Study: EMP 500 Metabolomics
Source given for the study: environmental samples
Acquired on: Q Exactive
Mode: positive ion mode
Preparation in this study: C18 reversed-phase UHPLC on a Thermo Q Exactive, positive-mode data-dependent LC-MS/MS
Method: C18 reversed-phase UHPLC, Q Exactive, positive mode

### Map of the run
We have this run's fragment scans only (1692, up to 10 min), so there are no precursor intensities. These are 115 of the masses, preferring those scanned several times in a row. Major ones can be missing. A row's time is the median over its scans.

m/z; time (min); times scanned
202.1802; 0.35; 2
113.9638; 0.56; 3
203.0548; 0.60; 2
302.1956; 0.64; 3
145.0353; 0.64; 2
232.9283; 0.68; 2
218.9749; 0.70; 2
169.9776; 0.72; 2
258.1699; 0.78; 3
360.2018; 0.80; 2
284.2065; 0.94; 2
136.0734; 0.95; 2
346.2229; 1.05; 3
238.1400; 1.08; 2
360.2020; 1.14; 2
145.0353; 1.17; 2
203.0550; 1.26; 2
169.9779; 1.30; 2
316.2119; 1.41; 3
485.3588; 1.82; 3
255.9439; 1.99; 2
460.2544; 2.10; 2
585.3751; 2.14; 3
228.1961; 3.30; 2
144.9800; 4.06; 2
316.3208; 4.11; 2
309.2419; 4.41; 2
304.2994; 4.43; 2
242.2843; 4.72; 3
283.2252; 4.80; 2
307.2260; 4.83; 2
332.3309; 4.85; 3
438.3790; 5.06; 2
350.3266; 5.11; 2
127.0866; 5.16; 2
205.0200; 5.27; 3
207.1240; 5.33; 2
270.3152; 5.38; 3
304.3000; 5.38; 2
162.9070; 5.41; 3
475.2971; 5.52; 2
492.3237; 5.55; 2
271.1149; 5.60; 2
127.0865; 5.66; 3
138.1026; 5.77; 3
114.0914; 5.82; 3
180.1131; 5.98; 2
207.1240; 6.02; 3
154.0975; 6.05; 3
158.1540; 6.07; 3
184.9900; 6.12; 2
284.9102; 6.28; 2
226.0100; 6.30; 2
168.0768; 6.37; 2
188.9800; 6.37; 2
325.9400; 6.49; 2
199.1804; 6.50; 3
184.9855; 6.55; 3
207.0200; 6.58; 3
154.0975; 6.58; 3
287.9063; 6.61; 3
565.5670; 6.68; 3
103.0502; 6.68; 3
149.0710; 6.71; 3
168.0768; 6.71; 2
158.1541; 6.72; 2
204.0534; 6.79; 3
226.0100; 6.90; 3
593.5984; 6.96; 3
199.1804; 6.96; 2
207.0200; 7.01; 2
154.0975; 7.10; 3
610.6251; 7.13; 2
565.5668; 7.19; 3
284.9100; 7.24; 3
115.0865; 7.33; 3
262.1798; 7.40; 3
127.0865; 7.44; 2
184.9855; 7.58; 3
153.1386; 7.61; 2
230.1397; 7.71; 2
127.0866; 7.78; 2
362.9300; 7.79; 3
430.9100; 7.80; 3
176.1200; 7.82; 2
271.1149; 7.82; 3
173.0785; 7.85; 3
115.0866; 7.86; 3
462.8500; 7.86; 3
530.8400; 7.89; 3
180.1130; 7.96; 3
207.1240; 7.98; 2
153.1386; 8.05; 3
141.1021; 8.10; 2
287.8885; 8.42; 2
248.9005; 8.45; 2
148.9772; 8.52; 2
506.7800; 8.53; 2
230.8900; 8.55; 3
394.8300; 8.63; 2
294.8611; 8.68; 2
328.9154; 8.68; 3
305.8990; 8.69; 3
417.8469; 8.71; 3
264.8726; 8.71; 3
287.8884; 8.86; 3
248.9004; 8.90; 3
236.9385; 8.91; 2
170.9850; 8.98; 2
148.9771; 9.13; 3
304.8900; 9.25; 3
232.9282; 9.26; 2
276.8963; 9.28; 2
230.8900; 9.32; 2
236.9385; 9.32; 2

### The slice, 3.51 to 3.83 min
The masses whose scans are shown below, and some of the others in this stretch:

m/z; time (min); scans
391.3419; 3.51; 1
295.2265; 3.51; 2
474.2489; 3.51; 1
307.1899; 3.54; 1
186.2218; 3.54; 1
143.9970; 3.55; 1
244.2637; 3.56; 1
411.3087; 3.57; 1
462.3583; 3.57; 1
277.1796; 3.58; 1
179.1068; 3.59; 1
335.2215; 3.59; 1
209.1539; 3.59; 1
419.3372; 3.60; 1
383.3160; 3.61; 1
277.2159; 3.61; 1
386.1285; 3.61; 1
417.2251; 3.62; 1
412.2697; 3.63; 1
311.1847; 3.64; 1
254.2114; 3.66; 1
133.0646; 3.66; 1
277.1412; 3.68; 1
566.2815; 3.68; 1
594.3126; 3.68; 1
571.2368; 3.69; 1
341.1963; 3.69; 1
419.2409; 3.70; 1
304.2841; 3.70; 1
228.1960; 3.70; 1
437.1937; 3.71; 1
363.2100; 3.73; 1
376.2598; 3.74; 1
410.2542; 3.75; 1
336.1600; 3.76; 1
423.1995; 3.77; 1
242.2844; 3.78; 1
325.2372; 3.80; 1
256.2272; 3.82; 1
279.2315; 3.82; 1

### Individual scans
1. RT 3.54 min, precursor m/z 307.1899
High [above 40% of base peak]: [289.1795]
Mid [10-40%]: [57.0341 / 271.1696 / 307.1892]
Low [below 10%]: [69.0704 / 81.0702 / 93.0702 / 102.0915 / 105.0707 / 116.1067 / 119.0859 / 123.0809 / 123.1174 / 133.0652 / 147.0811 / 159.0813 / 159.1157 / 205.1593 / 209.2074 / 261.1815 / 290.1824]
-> Ion C18H27O4+, likely [M+H]+ of C18H26O4; structure open.
Peaks: 307.1892 C18H27O4+ (precursor) | 289.1795 C18H25O3+ loss of H2O | 271.1696 C18H23O2+ loss of 2 H2O | 205.1593 C14H21O+ loss of C4H6O3 | 159.0813 C11H11O+ loss of C7H16O3 | 147.0811 C10H11O+ loss of C8H16O3 | 133.0652 C9H9O+ loss of C9H18O3 | 123.1174 C9H15+ loss of C9H12O4 | 123.0809 C8H11O+ loss of C10H16O3 | 119.0859 C9H11+ loss of C9H16O4 | 81.0702 C6H9+ | 57.0341 C3H5O+

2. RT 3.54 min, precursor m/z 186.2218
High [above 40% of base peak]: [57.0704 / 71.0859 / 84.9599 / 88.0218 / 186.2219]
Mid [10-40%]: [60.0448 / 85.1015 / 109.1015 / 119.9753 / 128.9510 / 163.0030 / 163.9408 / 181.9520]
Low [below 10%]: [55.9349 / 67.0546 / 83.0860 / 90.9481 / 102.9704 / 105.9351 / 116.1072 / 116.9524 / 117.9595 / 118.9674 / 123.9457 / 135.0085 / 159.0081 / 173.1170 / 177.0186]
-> Ion formula C12H28N+; adduct and structure open. A better scan would help confirm this.

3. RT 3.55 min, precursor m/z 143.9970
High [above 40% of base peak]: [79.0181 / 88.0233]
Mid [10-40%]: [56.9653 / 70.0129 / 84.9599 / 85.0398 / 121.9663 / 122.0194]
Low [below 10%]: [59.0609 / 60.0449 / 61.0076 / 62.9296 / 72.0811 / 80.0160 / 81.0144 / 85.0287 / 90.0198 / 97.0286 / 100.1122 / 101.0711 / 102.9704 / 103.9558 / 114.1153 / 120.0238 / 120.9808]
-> By mass alone: 79.0181 C5H3O+.

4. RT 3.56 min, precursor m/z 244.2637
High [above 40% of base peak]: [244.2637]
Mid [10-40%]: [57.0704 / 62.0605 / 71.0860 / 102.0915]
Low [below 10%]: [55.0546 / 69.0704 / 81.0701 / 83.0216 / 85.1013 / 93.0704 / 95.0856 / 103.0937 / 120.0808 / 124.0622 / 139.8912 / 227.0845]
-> Ion C15H34NO+, likely [M+H]+ of C15H33NO; structure open.
Candidates for C15H33NO [M+H]+, with the chance of each: 2-(tridecan-2-ylamino)ethanol, CCCCCCCCCCCC(C)NCCO: 0.15 | something else: 0.85
Peaks: 244.2637 C15H34NO+ (precursor) | 102.0915 C5H12NO+ loss of C10H22 | 95.0856 C7H11+ | 85.1013 C6H13+ loss of C9H21NO | 81.0701 C6H9+ | 71.0860 C5H11+ loss of C10H23NO | 62.0605 C2H8NO+ loss of C13H26 | 57.0704 C4H9+ loss of C11H25NO

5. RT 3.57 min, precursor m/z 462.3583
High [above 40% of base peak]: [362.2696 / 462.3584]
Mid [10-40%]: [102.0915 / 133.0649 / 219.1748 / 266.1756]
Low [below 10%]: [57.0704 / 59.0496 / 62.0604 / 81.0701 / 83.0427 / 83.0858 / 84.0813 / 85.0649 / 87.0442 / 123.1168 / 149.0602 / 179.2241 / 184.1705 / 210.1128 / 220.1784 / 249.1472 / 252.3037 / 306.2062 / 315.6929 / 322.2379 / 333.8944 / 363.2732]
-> Ion C28H48NO4+, likely [M+H]+ of C28H47NO4; structure open.
Candidates for C28H47NO4 [M+H]+, with the chance of each: CC(C)(C)c1cc(CCC(=O)OCCN2C(C)(C)CC(O)CC2(C)C)cc(C(C)(C)C)c1O (in silico): 0.18 | CC(C)(C)c1cc(CCC(=O)OC2CC(C)(C)N(CCO)C(C)(C)C2)cc(C(C)(C)C)c1O: 0.06 | CCCCc1cc(CCC(=O)OCCN2C(C)(C)CC(O)CC2(C)C)cc(CCCC)c1O: 0.05 | something else: 0.71
Peaks: 462.3584 C28H48NO4+ (precursor) | 362.2696 C22H36NO3+ loss of C6H12O | 306.2062 C18H28NO3+ loss of C10H20O | 266.1756 C15H24NO3+ loss of C13H24O | 219.1748 C15H23O+ | 210.1128 C11H16NO3+ | 149.0602 C9H9O2+ | 133.0649 C9H9O+ | 123.1168 C9H15+ | 102.0915 C5H12NO+ | 85.0649 C5H9O+ | 62.0604 C2H8NO+

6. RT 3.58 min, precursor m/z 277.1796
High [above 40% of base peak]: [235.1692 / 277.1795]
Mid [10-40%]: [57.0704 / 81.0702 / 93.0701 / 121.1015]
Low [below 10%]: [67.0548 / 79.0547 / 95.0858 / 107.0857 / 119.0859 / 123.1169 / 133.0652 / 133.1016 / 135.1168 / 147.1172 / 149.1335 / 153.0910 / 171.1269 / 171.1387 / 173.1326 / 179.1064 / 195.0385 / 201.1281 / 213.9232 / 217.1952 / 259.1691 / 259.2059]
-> Ion formula C17H25O3+; adduct and structure open.
Peaks: 277.1795 C17H25O3+ (precursor) | 259.1691 C17H23O2+ loss of H2O | 235.1692 C15H23O2+ loss of C2H2O | 201.1281 C14H17O+ loss of C3H8O2 | 179.1064 C11H15O2+ loss of C6H10O | 173.1326 C13H17+ loss of C4H8O3 | 171.1387 C10H19O2+ loss of C7H6O | 153.0910 C9H13O2+ loss of C8H12O | 149.1335 C11H17+ loss of C6H8O3 | 147.1172 C11H15+ loss of C6H10O3 | 135.1168 C10H15+ loss of C7H10O3 | 133.1016 C10H13+ loss of C7H12O3 | 133.0652 C9H9O+ loss of C8H16O2 | 123.1169 C9H15+ loss of C8H10O3 | 121.1015 C9H13+ loss of C8H12O3 | 119.0859 C9H11+ loss of C8H14O3 | 107.0857 C8H11+ loss of C9H14O3 | 95.0858 C7H11+ loss of C10H14O3 | 93.0701 C7H9+ loss of C10H16O3 | 81.0702 C6H9+ loss of C11H16O3 | 79.0547 C6H7+ loss of C11H18O3 | 67.0548 C5H7+ | 57.0704 C4H9+

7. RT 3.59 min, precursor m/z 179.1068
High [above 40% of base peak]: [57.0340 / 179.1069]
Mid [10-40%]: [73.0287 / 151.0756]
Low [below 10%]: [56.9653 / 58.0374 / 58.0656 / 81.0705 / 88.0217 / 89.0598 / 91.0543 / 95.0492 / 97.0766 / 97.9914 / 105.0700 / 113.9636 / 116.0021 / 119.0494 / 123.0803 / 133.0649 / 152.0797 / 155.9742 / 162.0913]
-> Ion C11H15O2+, likely [M+H]+ of C11H14O2; structure open.
Candidates for C11H14O2 [M+H]+, with the chance of each: 1-(4-ethoxyphenyl)propan-1-one, CCOc1ccc(C(=O)CC)cc1: 0.10 | something else: 0.90
Peaks: 179.1069 C11H15O2+ (precursor) | 151.0756 C9H11O2+ loss of C2H4 | 133.0649 C9H9O+ loss of C2H6O | 119.0494 C8H7O+ loss of C3H8O | 73.0287 C3H5O2+ loss of C8H10 | 57.0340 C3H5O+ loss of C8H10O

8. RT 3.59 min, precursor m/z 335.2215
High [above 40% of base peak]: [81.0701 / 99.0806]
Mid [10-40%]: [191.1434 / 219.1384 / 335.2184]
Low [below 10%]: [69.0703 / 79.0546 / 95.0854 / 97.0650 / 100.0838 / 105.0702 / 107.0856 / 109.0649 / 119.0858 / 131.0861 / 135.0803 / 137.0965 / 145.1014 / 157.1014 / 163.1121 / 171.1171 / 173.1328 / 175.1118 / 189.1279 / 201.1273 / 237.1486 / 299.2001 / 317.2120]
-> Ion formula C20H31O4+; adduct and structure open.
Peaks: 335.2184 C20H31O4+ (precursor) | 317.2120 C20H29O3+ loss of H2O | 299.2001 C20H27O2+ loss of 2 H2O | 219.1384 C14H19O2+ loss of C6H12O2 | 201.1273 C14H17O+ loss of C6H14O3 | 191.1434 C13H19O+ loss of C7H12O3 | 189.1279 C13H17O+ loss of C7H14O3 | 173.1328 C13H17+ loss of C7H14O4 | 163.1121 C11H15O+ loss of C9H16O3 | 99.0806 C6H11O+ | 81.0701 C6H9+

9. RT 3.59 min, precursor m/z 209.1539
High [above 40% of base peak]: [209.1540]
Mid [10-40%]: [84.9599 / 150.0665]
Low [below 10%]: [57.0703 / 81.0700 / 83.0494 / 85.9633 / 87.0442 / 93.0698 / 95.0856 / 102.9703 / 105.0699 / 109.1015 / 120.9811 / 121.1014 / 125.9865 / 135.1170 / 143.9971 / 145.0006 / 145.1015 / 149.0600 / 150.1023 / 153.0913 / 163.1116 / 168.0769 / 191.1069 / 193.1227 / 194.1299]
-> Ion formula C13H21O2+; adduct and structure open. A better scan would help confirm this.

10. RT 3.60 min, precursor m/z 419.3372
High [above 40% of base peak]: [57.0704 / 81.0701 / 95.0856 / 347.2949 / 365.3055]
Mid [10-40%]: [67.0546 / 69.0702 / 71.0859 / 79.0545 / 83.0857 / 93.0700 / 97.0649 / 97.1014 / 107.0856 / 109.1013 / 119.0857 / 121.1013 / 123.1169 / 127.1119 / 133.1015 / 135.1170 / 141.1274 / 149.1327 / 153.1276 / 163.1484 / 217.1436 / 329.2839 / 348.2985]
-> Losses from the precursor: 3 H2O to 365.3055. Ranked ion formulas (unconfirmed): C23H47O6+, score 0.74. The first would be C23H46O6 as [M+H]+. Assuming C23H47O6+: assigned product ions: 365.3055 C23H41O3+, 347.2949 C23H39O2+, 329.2839 C23H37O+, 217.1436 C11H21O4+, 163.1484 C12H19+, 153.1276 C10H17O+, 149.1327 C11H17+, 141.1274 C9H17O+, 135.1170 C10H15+, 133.1015 C10H13+, 127.1119 C8H15O+, 123.1169 C9H15+, 121.1013 C9H13+, 119.0857 C9H11+, 109.1013 C8H13+, 107.0856 C8H11+, 97.1014 C7H13+, 97.0649 C6H9O+, 95.0856 C7H11+, 93.0700 C7H9+, 83.0857 C6H11+, 81.0701 C6H9+, 79.0545 C6H7+, 71.0859 C5H11+, 69.0702 C5H9+, 67.0546 C5H7+, 57.0704 C4H9+.

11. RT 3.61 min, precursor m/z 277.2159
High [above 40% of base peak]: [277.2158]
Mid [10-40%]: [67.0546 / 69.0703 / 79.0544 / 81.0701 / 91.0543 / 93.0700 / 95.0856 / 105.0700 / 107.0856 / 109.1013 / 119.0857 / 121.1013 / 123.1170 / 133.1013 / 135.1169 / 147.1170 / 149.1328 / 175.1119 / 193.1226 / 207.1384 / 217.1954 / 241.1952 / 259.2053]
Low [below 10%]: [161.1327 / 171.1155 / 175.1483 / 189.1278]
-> Ion formula C18H29O2+; adduct and structure open. Class: Fatty Acyls.
Peaks: 277.2158 C18H29O2+ (precursor) | 259.2053 C18H27O+ loss of H2O | 241.1952 C18H25+ loss of 2 H2O | 217.1954 C16H25+ loss of C2H4O2 | 207.1384 C13H19O2+ loss of C5H10 | 193.1226 C12H17O2+ loss of C6H12 | 189.1278 C13H17O+ loss of C5H12O | 175.1483 C13H19+ loss of C5H10O2 | 175.1119 C12H15O+ loss of C6H14O | 161.1327 C12H17+ loss of C6H12O2 | 149.1328 C11H17+ loss of C7H12O2 | 147.1170 C11H15+ loss of C7H14O2 | 135.1169 C10H15+ loss of C8H14O2 | 133.1013 C10H13+ loss of C8H16O2 | 123.1170 C9H15+ loss of C9H14O2 | 121.1013 C9H13+ loss of C9H16O2 | 119.0857 C9H11+ loss of C9H18O2 | 109.1013 C8H13+ loss of C10H16O2 | 107.0856 C8H11+ loss of C10H18O2 | 105.0700 C8H9+ loss of C10H20O2 | 95.0856 C7H11+ loss of C11H18O2 | 93.0700 C7H9+ loss of C11H20O2 | 91.0543 C7H7+ loss of C11H22O2 | 81.0701 C6H9+ loss of C12H20O2 | 79.0544 C6H7+ loss of C12H22O2 | 69.0703 C5H9+ | 67.0546 C5H7+

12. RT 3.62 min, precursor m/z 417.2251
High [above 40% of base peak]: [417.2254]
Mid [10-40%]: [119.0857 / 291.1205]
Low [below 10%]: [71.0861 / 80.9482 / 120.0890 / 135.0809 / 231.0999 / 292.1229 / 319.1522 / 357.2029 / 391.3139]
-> Tentative composition C22H34NaO6+. A better scan would help confirm this.
Peaks: 417.2254 C22H34NaO6+ (precursor) | 319.1522 C16H24NaO5+ loss of C6H10O | 291.1205 C14H20NaO5+ loss of C8H14O | 119.0857 C9H11+

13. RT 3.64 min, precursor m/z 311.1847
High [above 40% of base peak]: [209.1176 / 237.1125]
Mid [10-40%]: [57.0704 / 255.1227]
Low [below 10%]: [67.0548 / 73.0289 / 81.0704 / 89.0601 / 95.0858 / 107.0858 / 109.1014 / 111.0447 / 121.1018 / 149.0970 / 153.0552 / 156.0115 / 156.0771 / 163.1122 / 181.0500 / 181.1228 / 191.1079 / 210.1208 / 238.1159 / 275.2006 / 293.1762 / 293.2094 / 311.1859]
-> Ion C17H27O5+, likely [M+H]+ of C17H26O5; structure open.
Peaks: 311.1859 C17H27O5+ (precursor) | 293.1762 C17H25O4+ loss of H2O | 255.1227 C13H19O5+ loss of C4H8 | 237.1125 C13H17O4+ loss of C4H10O | 209.1176 C12H17O3+ loss of C5H10O2 | 181.0500 C9H9O4+ loss of C8H18O | 153.0552 C8H9O3+ loss of C9H18O2 | 111.0447 C6H7O2+ | 57.0704 C4H9+

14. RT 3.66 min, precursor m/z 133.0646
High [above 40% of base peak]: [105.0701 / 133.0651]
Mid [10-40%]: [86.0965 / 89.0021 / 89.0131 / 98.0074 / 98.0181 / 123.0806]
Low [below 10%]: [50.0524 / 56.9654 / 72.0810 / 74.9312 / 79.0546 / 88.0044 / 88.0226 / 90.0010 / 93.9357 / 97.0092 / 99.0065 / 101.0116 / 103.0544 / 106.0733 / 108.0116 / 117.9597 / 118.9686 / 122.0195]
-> Losses from the precursor: CO to 105.0701. By mass alone: 105.0701 C8H9+, 103.0544 C8H7+, 86.0965 C5H12N+, 79.0546 C6H7+. Possible markers: 86.0965 (leucine or isoleucine immonium).

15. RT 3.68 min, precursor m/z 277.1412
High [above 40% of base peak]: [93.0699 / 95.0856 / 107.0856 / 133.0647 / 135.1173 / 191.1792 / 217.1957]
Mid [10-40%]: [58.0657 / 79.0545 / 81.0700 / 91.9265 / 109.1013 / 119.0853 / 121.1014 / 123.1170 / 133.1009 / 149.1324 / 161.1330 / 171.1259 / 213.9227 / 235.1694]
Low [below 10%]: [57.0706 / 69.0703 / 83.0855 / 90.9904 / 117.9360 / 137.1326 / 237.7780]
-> Ion C14H22NaO4+, likely [M+Na]+ of C14H22O4; structure open. This ion alone may not settle the call.
Peaks: 161.1330 C12H17+ loss of C2H5NaO4 | 149.1324 C11H17+ loss of C3H5NaO4 | 137.1326 C10H17+ loss of C4H5NaO4 | 135.1173 C10H15+ loss of C4H7NaO4 | 133.1009 C10H13+ loss of C4H9NaO4 | 133.0647 C9H9O+ | 123.1170 C9H15+ loss of C5H7NaO4 | 121.1014 C9H13+ loss of C5H9NaO4 | 119.0853 C9H11+ loss of C5H11NaO4 | 109.1013 C8H13+ loss of C6H9NaO4 | 107.0856 C8H11+ loss of C6H11NaO4 | 95.0856 C7H11+ loss of C7H11NaO4 | 93.0699 C7H9+ loss of C7H13NaO4 | 83.0855 C6H11+ loss of C8H11NaO4 | 81.0700 C6H9+ loss of C8H13NaO4 | 79.0545 C6H7+ loss of C8H15NaO4 | 69.0703 C5H9+ | 57.0706 C4H9+

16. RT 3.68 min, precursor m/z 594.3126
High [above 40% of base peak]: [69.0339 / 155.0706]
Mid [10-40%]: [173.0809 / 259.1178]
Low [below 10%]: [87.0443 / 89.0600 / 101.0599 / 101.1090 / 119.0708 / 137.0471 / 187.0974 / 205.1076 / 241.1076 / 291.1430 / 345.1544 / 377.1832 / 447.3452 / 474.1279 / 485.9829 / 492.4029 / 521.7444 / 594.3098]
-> Ion C27H48NO13+, likely [M+NH4]+ of C27H44O13; structure open.
Candidates for C27H44O13 [M+NH4]+, with the chance of each: CC(O)CC(=O)OC(C)CC(=O)OC(C)CC(=O)OC(C)CC(=O)OC(C)CC(=O)OC(C)CC(=O)OC(C)C (in silico): 0.12 | CCOC(=O)CC(C)OC(=O)CC(C)OC(=O)CC(C)OC(=O)CC(C)OC(=O)CC(C)OC(=O)CC(C)OC (in silico): 0.07 | something else: 0.81
Peaks: 594.3098 C27H48NO13+ (precursor) | 291.1430 C13H23O7+ | 259.1178 C12H19O6+ | 241.1076 C12H17O5+ | 205.1076 C9H17O5+ | 173.0809 C8H13O4+ | 155.0706 C8H11O3+ | 87.0443 C4H7O2+ | 69.0339 C4H5O+

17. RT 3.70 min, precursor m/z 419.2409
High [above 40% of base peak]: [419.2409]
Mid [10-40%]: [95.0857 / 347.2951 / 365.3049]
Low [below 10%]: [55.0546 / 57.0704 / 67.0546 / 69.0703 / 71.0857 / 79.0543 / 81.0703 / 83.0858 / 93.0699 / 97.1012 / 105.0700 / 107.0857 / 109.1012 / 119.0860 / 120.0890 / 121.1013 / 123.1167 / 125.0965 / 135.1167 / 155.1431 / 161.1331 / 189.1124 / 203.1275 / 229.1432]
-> Ion C22H36NaO6+, likely [M+Na]+ of C22H36O6; structure open. A better scan would help confirm this.
Peaks: 419.2409 C22H36NaO6+ (precursor) | 229.1432 C12H21O4+ loss of C10H15NaO2 | 203.1275 C10H19O4+ | 189.1124 C9H17O4+ | 161.1331 C12H17+ | 155.1431 C10H19O+ | 135.1167 C10H15+ | 125.0965 C8H13O+ | 123.1167 C9H15+ | 121.1013 C9H13+ | 119.0860 C9H11+ | 109.1012 C8H13+ | 107.0857 C8H11+ | 105.0700 C8H9+ | 97.1012 C7H13+ | 95.0857 C7H11+ | 93.0699 C7H9+ | 83.0858 C6H11+ | 81.0703 C6H9+ | 79.0543 C6H7+ | 71.0857 C5H11+ | 69.0703 C5H9+ | 67.0546 C5H7+ | 57.0704 C4H9+ | 55.0546 C4H7+

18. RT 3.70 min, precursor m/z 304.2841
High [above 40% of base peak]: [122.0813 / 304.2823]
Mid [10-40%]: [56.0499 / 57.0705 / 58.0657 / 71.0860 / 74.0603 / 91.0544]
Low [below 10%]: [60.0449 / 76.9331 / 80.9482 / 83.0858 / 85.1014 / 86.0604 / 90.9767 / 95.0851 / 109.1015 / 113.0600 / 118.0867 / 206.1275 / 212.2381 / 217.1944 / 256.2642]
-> Ranked ion formulas (unconfirmed): C17H38NO3+, score 0.63. Assuming C17H38NO3+: peaks explained: 256.2642 C16H34NO+, 212.2381 C14H30N+, 122.0813 C4H12NO3+, 113.0600 C6H9O2+, 91.0544 C7H7+, 86.0604 C4H8NO+, 85.1014 C6H13+, 74.0603 C3H8NO+, 71.0860 C5H11+, 58.0657 C3H8N+, 57.0705 C4H9+, 56.0499 C3H6N+.

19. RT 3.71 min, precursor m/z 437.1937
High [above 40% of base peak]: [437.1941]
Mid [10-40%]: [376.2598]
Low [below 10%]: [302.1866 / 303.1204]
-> Ion formula C24H30NaO6+; adduct and structure open. A better scan would help confirm this.

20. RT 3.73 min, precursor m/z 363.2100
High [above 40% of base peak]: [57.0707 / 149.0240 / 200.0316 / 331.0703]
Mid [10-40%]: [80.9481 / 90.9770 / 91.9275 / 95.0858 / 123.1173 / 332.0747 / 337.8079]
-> By mass alone: 123.1173 C9H15+, 95.0858 C7H11+, 57.0707 C4H9+.

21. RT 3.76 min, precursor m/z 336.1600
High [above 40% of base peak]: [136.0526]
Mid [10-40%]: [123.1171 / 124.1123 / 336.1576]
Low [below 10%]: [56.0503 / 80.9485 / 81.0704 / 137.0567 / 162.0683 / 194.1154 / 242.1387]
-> By mass alone: 124.1123 C8H14N+, 123.1171 C9H15+.

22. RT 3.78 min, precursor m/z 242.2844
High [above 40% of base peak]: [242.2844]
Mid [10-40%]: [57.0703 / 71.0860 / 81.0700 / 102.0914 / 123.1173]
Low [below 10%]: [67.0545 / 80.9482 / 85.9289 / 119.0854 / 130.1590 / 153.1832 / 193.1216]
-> Ion formula C16H36N+; adduct and structure open.

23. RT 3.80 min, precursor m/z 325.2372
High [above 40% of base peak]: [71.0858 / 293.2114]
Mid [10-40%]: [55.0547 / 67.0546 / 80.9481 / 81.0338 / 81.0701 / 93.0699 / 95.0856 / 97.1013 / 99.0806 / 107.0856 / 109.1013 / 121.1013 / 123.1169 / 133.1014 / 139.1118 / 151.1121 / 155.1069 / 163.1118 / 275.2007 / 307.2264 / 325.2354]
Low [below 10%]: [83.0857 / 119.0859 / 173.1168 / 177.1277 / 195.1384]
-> Tentatively the lipid FA 18:3;O2 methyl ester (C19H32O4, [M+H]+).
Peaks: 325.2354 C19H33O4+ (precursor) | 307.2264 C19H31O3+ loss of H2O | 293.2114 C18H29O3+ loss of CH4O | 275.2007 C18H27O2+ | 195.1384 C12H19O2+ loss of C7H14O2 | 177.1277 C12H17O+ loss of C7H16O3 | 173.1168 C9H17O3+ loss of C10H16O | 163.1118 C11H15O+ loss of C8H18O3 | 155.1069 C9H15O2+ loss of C10H18O2 | 151.1121 C10H15O+ loss of C9H18O3 | 139.1118 C9H15O+ loss of C10H18O3 | 133.1014 C10H13+ loss of C9H20O4 | 123.1169 C9H15+ | 121.1013 C9H13+ | 119.0859 C9H11+ | 109.1013 C8H13+ | 107.0856 C8H11+ | 99.0806 C6H11O+ | 97.1013 C7H13+ | 95.0856 C7H11+ | 93.0699 C7H9+ | 83.0857 C6H11+ | 81.0701 C6H9+ | 81.0338 C5H5O+ | 71.0858 C5H11+ | 67.0546 C5H7+ | 55.0547 C4H7+

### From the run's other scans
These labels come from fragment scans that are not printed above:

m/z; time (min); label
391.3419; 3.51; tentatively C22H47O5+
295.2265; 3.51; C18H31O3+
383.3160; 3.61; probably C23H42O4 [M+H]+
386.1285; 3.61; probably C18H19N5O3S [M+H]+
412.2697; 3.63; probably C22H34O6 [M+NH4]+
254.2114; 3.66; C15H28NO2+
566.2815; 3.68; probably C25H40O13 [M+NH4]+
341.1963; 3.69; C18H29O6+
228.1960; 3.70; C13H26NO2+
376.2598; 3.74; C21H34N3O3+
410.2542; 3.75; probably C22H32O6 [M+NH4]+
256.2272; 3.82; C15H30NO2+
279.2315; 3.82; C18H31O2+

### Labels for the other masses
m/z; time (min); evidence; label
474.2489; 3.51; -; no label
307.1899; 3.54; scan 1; probably C18H26O4 [M+H]+
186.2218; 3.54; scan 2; probably C12H28N+
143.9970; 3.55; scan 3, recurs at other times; no label (perhaps background, or a peak's tail)
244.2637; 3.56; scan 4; probably C15H33NO [M+H]+
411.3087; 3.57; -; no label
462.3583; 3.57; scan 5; probably C28H47NO4 [M+H]+
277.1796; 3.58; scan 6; C17H25O3+
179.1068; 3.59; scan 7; probably C11H14O2 [M+H]+
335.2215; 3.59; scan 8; C20H31O4+
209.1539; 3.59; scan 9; probably C13H21O2+
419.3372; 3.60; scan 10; no label
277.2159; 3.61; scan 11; C18H29O2+
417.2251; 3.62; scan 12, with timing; probably [M+Na]+ of the molecule that gives 412.2697 (C22H34O6)
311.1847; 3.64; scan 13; probably C17H26O5 [M+H]+
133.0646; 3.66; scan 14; no label
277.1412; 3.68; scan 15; probably C14H22O4 [M+Na]+
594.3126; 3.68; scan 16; probably C27H44O13 [M+NH4]+
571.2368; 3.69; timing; probably [M+Na]+ of the molecule that gives 566.2815 (C25H40O13)
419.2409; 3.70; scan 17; probably C22H36O6 [M+Na]+
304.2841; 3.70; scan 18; no label
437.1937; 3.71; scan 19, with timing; probably C24H30NaO6+, though it may just be [M+2Na-H]+ of the molecule that gives 410.2542 (C22H32O6)
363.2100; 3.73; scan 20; no label
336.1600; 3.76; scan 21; no label
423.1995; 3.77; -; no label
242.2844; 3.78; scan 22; probably C16H36N+
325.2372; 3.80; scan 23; tentatively FA 18:3;O2 methyl ester, C19H32O4 [M+H]+

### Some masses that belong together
- At 3.63 min, 2 masses probably come from one molecule, C22H34O6: 412.2697 [M+NH4]+ and 417.2251 [M+Na]+.
- At 3.68 min, 2 masses probably come from one molecule, C25H40O13: 566.2815 [M+NH4]+ and 571.2368 [M+Na]+.